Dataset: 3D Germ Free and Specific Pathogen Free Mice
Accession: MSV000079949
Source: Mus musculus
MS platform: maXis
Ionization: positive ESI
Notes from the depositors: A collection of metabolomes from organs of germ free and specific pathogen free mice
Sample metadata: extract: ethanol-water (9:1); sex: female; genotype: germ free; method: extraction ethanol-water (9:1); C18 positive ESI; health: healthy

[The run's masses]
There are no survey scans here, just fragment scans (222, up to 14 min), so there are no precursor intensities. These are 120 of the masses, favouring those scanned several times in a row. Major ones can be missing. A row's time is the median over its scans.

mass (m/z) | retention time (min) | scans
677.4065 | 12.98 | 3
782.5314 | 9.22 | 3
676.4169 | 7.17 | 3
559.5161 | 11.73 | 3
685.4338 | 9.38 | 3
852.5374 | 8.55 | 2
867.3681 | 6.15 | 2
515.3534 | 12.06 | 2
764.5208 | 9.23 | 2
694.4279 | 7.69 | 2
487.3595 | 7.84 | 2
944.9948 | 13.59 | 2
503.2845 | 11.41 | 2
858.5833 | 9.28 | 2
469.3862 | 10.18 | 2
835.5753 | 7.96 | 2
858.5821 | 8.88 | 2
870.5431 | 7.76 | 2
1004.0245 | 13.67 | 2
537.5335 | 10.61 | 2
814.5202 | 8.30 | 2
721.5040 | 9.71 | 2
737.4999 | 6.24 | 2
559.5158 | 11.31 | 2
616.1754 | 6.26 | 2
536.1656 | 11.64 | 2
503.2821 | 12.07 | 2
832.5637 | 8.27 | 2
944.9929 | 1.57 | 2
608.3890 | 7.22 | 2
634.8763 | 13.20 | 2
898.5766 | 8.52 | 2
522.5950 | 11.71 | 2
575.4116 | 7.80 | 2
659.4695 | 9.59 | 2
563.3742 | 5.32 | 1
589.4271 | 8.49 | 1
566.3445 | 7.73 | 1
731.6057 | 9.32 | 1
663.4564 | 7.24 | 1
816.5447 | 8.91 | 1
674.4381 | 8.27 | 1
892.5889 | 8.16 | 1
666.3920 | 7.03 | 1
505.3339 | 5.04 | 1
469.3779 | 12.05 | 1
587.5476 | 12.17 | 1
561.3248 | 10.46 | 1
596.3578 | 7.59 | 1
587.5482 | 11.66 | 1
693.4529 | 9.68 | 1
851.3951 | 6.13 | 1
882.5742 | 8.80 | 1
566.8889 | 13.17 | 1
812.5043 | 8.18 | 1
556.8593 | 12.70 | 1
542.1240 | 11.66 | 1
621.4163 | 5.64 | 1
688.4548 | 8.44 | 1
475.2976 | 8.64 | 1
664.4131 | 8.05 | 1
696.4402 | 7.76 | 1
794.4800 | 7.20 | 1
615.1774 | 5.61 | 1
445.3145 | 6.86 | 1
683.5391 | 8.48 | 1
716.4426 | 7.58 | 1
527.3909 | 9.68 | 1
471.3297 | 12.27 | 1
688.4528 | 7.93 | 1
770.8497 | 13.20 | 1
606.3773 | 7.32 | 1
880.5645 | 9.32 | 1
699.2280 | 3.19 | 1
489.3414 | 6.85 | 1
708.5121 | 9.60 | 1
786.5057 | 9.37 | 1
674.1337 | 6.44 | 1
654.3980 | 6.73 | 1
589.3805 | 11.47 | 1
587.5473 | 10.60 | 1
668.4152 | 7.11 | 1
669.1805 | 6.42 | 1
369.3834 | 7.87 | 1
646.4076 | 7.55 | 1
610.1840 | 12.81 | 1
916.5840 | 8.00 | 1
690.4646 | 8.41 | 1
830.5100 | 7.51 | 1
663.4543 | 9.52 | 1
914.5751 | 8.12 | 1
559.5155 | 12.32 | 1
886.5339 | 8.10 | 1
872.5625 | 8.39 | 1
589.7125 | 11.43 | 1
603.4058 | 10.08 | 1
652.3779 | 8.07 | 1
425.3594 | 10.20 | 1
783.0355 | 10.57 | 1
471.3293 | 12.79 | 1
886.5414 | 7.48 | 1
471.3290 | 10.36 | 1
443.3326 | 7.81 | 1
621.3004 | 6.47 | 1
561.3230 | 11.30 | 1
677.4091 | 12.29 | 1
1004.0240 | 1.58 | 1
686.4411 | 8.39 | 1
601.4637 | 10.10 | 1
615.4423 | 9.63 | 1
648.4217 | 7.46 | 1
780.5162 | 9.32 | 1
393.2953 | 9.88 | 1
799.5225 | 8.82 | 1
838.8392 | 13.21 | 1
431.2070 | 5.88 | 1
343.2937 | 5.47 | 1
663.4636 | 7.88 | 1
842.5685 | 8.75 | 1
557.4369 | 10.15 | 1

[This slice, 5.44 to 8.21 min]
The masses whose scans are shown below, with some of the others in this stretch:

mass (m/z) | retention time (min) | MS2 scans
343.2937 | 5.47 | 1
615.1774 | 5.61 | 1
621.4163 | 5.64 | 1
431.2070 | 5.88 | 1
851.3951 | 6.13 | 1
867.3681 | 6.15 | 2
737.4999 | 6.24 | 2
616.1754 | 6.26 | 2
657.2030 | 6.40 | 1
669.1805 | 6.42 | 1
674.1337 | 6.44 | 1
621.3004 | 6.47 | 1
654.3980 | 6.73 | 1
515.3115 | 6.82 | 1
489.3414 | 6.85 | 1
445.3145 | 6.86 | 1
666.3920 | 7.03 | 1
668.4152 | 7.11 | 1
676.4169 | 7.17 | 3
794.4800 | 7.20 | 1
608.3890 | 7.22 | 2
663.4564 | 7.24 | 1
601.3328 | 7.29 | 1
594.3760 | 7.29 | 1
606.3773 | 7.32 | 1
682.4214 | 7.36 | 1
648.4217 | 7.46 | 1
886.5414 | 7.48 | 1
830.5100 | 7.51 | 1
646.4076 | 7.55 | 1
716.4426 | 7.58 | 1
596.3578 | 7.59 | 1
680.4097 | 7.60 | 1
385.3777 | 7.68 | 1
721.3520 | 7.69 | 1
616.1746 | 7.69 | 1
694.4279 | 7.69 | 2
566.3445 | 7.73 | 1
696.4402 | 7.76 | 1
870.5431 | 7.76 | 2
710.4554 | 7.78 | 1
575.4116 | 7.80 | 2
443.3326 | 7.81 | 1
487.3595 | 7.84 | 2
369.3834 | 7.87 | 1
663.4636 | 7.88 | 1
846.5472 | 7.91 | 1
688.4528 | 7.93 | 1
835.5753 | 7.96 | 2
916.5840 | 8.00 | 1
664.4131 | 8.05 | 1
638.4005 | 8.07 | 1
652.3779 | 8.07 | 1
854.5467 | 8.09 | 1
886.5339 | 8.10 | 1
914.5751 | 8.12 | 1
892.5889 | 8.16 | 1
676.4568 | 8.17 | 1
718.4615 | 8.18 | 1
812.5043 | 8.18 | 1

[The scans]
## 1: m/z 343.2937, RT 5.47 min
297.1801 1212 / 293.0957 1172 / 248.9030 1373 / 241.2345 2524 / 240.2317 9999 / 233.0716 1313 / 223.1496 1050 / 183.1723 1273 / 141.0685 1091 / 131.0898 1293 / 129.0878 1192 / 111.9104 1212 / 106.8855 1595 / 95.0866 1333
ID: Best ion formula, uncertain: C19H39N2O3+. Much of the strong signal is not assigned to this ion.

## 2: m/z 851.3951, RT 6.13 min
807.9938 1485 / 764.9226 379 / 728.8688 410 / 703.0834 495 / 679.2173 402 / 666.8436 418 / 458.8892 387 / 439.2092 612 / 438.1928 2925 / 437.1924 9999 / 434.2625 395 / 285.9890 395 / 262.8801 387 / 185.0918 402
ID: Best ion formula, uncertain: C48H60NaO12+. A better scan would help confirm this.
Fragment ions: m/z 679.2173 C37H36NaO11+ loss of C11H24O

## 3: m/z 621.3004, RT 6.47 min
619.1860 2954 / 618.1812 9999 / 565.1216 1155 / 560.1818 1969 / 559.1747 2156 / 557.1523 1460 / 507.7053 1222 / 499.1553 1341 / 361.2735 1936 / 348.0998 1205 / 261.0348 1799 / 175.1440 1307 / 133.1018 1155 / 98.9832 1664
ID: Best ion formula, uncertain: C34H46NaO9+. A better scan would help confirm this. Much of the strong signal is not assigned to this ion.

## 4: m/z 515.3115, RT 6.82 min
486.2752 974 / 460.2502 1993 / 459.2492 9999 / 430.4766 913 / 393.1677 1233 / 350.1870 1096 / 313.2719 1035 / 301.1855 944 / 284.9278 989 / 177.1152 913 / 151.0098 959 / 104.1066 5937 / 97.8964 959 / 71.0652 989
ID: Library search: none. No confident formula. Mass differences fit C4H8 to 459.2492. Low-mass fragments fit 104.1066 C5H14NO+. Often a marker: 104.1066 (choline); isomers are possible.

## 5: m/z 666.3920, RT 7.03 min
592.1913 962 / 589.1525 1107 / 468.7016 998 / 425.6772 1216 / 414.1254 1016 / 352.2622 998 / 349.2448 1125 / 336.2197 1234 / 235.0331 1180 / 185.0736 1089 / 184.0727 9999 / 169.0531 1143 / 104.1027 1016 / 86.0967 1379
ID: Probably PC 24:2;O3, C32H60NO11P, as [M+H]+. A better scan would help confirm this.
Fragment ions: m/z 86.0967 C5H12N+; m/z 169.0531 C11H7NO+•; m/z 235.0331 C7H9NO8+•

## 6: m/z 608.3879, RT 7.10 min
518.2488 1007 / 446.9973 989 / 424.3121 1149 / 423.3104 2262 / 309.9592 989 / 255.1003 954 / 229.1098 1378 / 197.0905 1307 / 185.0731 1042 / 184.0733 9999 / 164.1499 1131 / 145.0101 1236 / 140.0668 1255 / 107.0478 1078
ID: Tentatively the lipid PC 22:1;O (C30H58NO9P, [M+H]+). A better scan would help confirm this.
Fragment ions: m/z 229.1098 C14H15NO2+•; m/z 423.3104 C25H43O5+; m/z 424.3121 C25H45O3P+•

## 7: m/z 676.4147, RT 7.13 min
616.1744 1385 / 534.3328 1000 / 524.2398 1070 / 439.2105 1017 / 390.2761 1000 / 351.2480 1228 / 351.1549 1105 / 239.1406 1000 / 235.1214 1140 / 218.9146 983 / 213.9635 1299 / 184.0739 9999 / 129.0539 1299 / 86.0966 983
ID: Tentatively the lipid PS 28:2 (C34H62NO10P, [M+H]+). A better scan would help confirm this.
Fragment ions: m/z 86.0966 C5H12N+; m/z 129.0539 C6H9O3+; m/z 235.1214 C13H17NO3+•; m/z 239.1406 C10H24O4P+; m/z 351.1549 C15H28O7P+; m/z 390.2761 C20H41NO4P+; m/z 439.2105 C19H36O9P+

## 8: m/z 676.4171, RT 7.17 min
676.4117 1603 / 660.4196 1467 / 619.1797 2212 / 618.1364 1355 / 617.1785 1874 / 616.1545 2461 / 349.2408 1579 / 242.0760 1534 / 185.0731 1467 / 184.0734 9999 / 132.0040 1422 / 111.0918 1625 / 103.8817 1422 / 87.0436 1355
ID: Best ion formula, uncertain: C34H63NO10P+. A better scan would help confirm this.

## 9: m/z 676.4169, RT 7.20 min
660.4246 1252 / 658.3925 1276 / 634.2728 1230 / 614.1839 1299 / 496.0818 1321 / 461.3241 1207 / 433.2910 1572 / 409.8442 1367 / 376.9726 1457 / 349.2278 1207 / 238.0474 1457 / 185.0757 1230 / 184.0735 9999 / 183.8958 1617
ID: Best ion formula, uncertain: C34H63NO10P+. A better scan would help confirm this.

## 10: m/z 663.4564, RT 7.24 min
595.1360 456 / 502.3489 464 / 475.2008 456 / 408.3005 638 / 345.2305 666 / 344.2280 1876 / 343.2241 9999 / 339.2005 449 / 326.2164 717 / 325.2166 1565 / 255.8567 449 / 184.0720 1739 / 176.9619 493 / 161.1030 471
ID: Best ion formula, uncertain: C40H64NaO6+.
Fragment ions: m/z 325.2166 C22H29O2+; m/z 343.2241 C20H32NaO3+

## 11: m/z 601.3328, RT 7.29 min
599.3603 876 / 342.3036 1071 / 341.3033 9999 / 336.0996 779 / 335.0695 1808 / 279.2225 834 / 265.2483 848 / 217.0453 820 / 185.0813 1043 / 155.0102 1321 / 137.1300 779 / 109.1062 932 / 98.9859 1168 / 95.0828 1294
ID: Tentatively the lipid LPI 18:0 (C27H53O12P, [M+H]+). A better scan would help confirm this.
Fragment ions: m/z 155.0102 C3H8O5P+; m/z 185.0813 C9H13O4+; m/z 341.3033 C21H41O3+

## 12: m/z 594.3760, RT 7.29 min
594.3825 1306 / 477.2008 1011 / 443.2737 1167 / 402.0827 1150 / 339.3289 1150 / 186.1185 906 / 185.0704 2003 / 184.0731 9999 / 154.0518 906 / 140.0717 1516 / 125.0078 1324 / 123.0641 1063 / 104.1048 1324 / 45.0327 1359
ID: Tentatively the lipid PC 21:1;O (C29H56NO9P, [M+H]+).
Fragment ions: m/z 45.0327 C2H5O+; m/z 594.3825 C29H57NO9P+ precursor

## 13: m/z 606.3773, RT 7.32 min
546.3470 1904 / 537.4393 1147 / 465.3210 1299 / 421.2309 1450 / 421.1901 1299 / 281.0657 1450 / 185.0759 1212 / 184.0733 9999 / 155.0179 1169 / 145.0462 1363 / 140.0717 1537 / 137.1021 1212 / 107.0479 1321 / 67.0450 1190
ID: Best ion formula, uncertain: C30H57NO9P+. A better scan would help confirm this.

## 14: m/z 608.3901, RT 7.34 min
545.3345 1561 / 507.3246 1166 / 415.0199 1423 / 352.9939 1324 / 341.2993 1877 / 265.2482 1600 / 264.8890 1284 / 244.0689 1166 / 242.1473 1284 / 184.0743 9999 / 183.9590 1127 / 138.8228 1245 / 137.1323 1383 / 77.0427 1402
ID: Best ion formula, uncertain: C30H59NO9P+.

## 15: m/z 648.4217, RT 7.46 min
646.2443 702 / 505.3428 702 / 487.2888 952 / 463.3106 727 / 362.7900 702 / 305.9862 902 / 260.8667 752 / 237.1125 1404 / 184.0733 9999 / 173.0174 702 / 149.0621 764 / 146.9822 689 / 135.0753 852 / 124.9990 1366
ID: Best ion formula, uncertain: C33H63NO9P+.
Fragment ions: m/z 124.9990 C2H6O4P+; m/z 237.1125 C13H17O4+; m/z 505.3428 C30H50O4P+

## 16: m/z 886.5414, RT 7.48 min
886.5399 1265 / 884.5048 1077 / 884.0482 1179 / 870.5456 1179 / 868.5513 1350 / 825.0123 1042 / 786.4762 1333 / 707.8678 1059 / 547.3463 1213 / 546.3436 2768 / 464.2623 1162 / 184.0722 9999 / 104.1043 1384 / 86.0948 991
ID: Best ion formula, uncertain: C46H81NO13P+.
Chance of each structure for C46H80NO13P [M+H]+: CCCCCC(O)C=CC1OC(O)CC(O)C1CC=CCCCC(=O)OC(COC(=O)CCCCCCCCc1oc(CCC)c(C)c1C)COP(=O)([O-])OCC[N+](C)(C)C (0.14); CCCCCC(O)C=CC1OC(O)CC(O)C1CC=CCCCC(=O)OCC(COP(=O)([O-])OCC[N+](C)(C)C)OC(=O)CCCCCCCCc1oc(CCC)c(C)c1C (0.12); CCCCCC(O)C=CC1C(O)CC(O)C1CC(=O)CCCCC(=O)OC(COC(=O)CCCCCCCCc1oc(CCC)c(C)c1C)COP(=O)([O-])OCC[N+](C)(C)C (0.06); CCCCCC(O)C=CC1C(O)CC(O)C1CC(=O)CCCCC(=O)OCC(COP(=O)([O-])OCC[N+](C)(C)C)OC(=O)CCCCCCCCc1oc(CCC)c(C)c1C (0.05); none of these (0.63)
Fragment ions: m/z 546.3436 C31H48NO7+; m/z 886.5399 C46H81NO13P+ precursor

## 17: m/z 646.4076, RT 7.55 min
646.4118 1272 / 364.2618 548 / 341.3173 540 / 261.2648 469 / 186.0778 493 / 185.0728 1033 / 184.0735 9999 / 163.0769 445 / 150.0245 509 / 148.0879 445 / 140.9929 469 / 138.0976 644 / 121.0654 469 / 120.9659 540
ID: Tentatively the lipid PS 27:1 (C33H62NO10P, [M+H-H2O]+). A better scan would help confirm this.
Fragment ions: m/z 121.0654 C8H9O+; m/z 364.2618 C18H39NO4P+; m/z 646.4118 C33H61NO9P+ precursor

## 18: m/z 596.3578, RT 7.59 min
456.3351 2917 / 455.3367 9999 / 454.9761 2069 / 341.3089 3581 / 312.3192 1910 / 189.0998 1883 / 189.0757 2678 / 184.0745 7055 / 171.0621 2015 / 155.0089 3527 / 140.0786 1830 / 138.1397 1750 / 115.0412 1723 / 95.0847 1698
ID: Best ion formula, uncertain: C28H55NO10P+. A better scan would help confirm this.

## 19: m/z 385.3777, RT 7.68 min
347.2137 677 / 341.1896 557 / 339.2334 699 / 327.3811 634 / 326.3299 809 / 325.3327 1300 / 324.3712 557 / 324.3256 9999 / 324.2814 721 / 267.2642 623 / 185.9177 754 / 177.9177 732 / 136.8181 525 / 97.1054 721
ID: Best ion formula, uncertain: C23H49N2O2+.
Fragment ions: m/z 324.3256 C21H42NO+ loss of C2H7NO

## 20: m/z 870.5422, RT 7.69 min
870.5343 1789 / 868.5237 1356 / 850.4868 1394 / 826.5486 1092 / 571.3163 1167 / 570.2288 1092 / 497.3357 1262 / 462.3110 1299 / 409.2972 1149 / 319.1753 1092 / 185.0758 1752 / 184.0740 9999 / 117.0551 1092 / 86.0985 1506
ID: Best ion formula, uncertain: C46H81NO12P+. A better scan would help confirm this.
Fragment ions: m/z 117.0551 C5H9O3+; m/z 319.1753 C15H27O7+; m/z 497.3357 C27H47NO7+•

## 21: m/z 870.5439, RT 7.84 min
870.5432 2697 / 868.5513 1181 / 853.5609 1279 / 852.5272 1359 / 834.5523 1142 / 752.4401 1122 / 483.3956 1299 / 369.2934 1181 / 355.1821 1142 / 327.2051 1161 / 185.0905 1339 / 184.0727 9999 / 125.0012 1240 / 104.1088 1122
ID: Best ion formula, uncertain: C46H81NO12P+. A better scan would help confirm this.
Fragment ions: m/z 327.2051 C17H29NO5+•; m/z 483.3956 C29H56O3P+; m/z 752.4401 C44H65O8P+•; m/z 870.5432 C46H81NO12P+ precursor

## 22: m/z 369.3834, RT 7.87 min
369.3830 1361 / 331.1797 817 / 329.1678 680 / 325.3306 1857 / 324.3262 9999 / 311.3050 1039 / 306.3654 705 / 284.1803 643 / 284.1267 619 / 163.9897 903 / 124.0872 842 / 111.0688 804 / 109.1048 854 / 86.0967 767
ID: C23H49N2O+; most likely C23H48N2O as [M+H]+. No structure assigned.
Chance of each structure for C23H48N2O [M+H]+: Stearamidopropyl dimethylamine, CCCCCCCCCCCCCCCCCC(=O)NCCCN(C)C (0.38); N-[3-(dimethylamino)propyl]-16-methylheptadecanamide, CC(C)CCCCCCCCCCCCCCC(=O)NCCCN(C)C (0.16); N-[1-(dimethylamino)propan-2-yl]octadecanamide, CCCCCCCCCCCCCCCCCC(=O)NC(C)CN(C)C (0.06); none of these (0.40)
Fragment ions: m/z 86.0967 C5H12N+; m/z 311.3050 C19H39N2O+ loss of C4H10; m/z 324.3262 C21H42NO+ loss of C2H7N; m/z 369.3830 C23H49N2O+ precursor

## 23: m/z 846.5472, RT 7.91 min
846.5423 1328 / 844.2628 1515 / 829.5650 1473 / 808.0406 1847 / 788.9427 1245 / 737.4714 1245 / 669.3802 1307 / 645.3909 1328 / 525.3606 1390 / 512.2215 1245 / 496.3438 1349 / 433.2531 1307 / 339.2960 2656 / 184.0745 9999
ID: Best ion formula, uncertain: C44H81NO12P+. A better scan would help confirm this.

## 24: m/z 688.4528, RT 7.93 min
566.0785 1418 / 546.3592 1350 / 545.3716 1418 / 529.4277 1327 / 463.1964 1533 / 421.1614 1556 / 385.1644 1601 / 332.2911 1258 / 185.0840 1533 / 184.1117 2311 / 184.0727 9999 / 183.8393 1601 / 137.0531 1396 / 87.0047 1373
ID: Probably PS 30:1, C36H68NO10P, as [M+H-H2O]+.
Fragment ions: m/z 184.1117 C13H14N+; m/z 185.0840 C12H11NO+•; m/z 421.1614 C18H30O9P+; m/z 463.1964 C20H34NO9P+•; m/z 529.4277 C34H57O4+

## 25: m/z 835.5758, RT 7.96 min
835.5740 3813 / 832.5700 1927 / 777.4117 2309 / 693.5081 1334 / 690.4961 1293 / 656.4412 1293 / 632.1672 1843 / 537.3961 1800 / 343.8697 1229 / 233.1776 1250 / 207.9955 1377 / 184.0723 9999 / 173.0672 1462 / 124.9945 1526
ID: Best ion formula, uncertain: C43H84N2O11P+. A better scan would help confirm this.
Fragment ions: m/z 537.3961 C31H56NO4P+•; m/z 690.4961 C40H68NO8+; m/z 693.5081 C37H74O9P+ loss of C6H10N2O2; m/z 835.5740 C43H84N2O11P+ precursor

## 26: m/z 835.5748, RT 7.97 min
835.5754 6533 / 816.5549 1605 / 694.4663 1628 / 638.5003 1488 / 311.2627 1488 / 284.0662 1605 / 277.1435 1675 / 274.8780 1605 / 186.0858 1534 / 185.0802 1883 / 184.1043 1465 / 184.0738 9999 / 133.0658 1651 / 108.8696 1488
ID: Best ion formula, uncertain: C43H84N2O11P+. A better scan would help confirm this.
Fragment ions: m/z 277.1435 C16H21O4+; m/z 638.5003 C37H68NO7+ loss of C6H16NO4P; m/z 694.4663 C35H69NO10P+ loss of C8H15NO; m/z 835.5754 C43H84N2O11P+ precursor

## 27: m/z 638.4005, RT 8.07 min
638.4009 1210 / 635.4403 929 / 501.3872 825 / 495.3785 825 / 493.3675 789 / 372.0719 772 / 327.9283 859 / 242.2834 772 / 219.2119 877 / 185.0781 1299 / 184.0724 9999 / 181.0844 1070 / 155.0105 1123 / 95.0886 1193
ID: Best ion formula, uncertain: C31H61NO10P+.
Fragment ions: m/z 155.0105 C3H8O5P+; m/z 219.2119 C16H27+; m/z 242.2834 C16H36N+; m/z 495.3785 C26H56O6P+ loss of C5H5NO4; m/z 638.4009 C31H61NO10P+ precursor

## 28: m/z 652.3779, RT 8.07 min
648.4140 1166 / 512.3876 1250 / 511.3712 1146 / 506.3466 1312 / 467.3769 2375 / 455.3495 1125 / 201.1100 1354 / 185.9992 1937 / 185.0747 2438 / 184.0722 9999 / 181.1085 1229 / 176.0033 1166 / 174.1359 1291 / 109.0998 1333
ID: Best ion formula, uncertain: C31H59NO11P+. A better scan would help confirm this.

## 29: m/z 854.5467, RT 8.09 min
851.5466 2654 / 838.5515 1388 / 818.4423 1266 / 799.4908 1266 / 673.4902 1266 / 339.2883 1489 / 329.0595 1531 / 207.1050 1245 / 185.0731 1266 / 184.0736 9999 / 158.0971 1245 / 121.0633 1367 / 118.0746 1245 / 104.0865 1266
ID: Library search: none. No confident formula. Low-mass fragments fit 158.0971 C11H12N+.

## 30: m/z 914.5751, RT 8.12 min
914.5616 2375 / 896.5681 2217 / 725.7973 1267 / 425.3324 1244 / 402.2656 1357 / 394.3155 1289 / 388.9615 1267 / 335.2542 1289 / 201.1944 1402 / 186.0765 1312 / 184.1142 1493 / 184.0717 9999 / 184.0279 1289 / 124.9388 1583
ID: Best ion formula, uncertain: C48H85NO13P+.

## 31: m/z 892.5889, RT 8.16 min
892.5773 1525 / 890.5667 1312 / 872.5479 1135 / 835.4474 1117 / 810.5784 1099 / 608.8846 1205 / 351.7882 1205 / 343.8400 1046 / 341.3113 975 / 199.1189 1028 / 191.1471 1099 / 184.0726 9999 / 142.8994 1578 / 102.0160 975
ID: Precursor ion composition C53H83NO8P+; no structure assigned.
Fragment ions: m/z 810.5784 C49H81NO6P+ loss of C4H2O2; m/z 892.5773 C53H83NO8P+ precursor

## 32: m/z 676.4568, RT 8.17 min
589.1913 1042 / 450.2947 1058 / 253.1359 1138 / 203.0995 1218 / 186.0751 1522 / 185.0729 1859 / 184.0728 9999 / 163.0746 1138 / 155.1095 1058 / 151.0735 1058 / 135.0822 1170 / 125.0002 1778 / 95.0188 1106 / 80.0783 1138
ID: C35H67NO9P+; most likely C35H66NO9P as [M+H]+. No structure assigned. A better scan would help confirm this.
Fragment ions: m/z 125.0002 C2H6O4P+; m/z 163.0746 C10H11O2+

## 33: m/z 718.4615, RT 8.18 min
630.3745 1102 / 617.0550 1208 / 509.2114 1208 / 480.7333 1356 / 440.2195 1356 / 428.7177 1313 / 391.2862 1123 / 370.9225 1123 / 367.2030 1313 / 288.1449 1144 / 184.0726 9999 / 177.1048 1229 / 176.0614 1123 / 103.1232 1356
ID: Tentatively the lipid PS 31:2 (C37H68NO10P, [M+H]+). A better scan would help confirm this.
Fragment ions: m/z 288.1449 C13H22NO6+; m/z 367.2030 C20H32O4P+; m/z 630.3745 C32H57NO9P+ loss of C5H12O

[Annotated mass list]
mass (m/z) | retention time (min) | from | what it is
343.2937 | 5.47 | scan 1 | tentatively C19H39N2O3+ (the spectrum may be mixed)
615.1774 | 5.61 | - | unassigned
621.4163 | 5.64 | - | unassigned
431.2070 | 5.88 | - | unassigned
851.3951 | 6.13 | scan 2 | tentatively C48H60NaO12+
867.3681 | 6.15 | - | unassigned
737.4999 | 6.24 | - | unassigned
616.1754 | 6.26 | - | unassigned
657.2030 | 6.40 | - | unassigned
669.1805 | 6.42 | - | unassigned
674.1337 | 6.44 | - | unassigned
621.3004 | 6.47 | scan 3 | tentatively C34H46NaO9+ (the spectrum may be mixed)
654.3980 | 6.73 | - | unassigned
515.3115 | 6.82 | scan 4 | unassigned
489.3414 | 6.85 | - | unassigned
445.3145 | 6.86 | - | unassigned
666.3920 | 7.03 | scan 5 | likely PC 24:2;O3, C32H60NO11P [M+H]+
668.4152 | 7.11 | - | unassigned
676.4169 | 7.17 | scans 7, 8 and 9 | tentatively PS 28:2, C34H62NO10P [M+H]+
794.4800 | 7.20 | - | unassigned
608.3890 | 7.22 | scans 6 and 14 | tentatively PC 22:1;O, C30H58NO9P [M+H]+
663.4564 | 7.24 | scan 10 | tentatively C40H64NaO6+
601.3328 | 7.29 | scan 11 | tentatively LPI 18:0, C27H53O12P [M+H]+
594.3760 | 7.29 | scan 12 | tentatively PC 21:1;O, C29H56NO9P [M+H]+
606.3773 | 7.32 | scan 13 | tentatively C30H57NO9P+
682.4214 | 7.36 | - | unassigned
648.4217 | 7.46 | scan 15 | tentatively C33H63NO9P+
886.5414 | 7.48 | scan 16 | tentatively C46H81NO13P+
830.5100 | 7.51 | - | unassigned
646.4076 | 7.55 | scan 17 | tentatively PS 27:1, C33H62NO10P [M+H-H2O]+
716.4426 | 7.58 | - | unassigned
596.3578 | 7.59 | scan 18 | tentatively C28H55NO10P+
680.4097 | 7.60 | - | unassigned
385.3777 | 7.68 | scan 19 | tentatively C23H49N2O2+
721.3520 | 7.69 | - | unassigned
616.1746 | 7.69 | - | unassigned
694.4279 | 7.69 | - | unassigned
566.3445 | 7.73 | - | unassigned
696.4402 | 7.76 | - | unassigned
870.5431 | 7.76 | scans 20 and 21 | tentatively C46H81NO12P+
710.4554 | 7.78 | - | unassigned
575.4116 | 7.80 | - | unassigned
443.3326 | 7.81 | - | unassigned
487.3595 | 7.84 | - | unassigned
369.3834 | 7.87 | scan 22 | probably C23H48N2O [M+H]+
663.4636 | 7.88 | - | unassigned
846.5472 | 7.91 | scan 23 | tentatively C44H81NO12P+
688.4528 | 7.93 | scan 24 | likely PS 30:1, C36H68NO10P [M+H-H2O]+
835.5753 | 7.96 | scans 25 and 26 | tentatively C43H84N2O11P+
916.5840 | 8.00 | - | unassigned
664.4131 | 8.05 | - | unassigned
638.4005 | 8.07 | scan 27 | tentatively C31H61NO10P+
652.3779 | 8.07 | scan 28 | tentatively C31H59NO11P+
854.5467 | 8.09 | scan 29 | unassigned
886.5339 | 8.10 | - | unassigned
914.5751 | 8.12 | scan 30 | tentatively C48H85NO13P+
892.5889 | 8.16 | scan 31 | C53H83NO8P+
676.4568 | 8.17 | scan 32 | probably C35H66NO9P [M+H]+
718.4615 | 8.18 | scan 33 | tentatively PS 31:2, C37H68NO10P [M+H]+
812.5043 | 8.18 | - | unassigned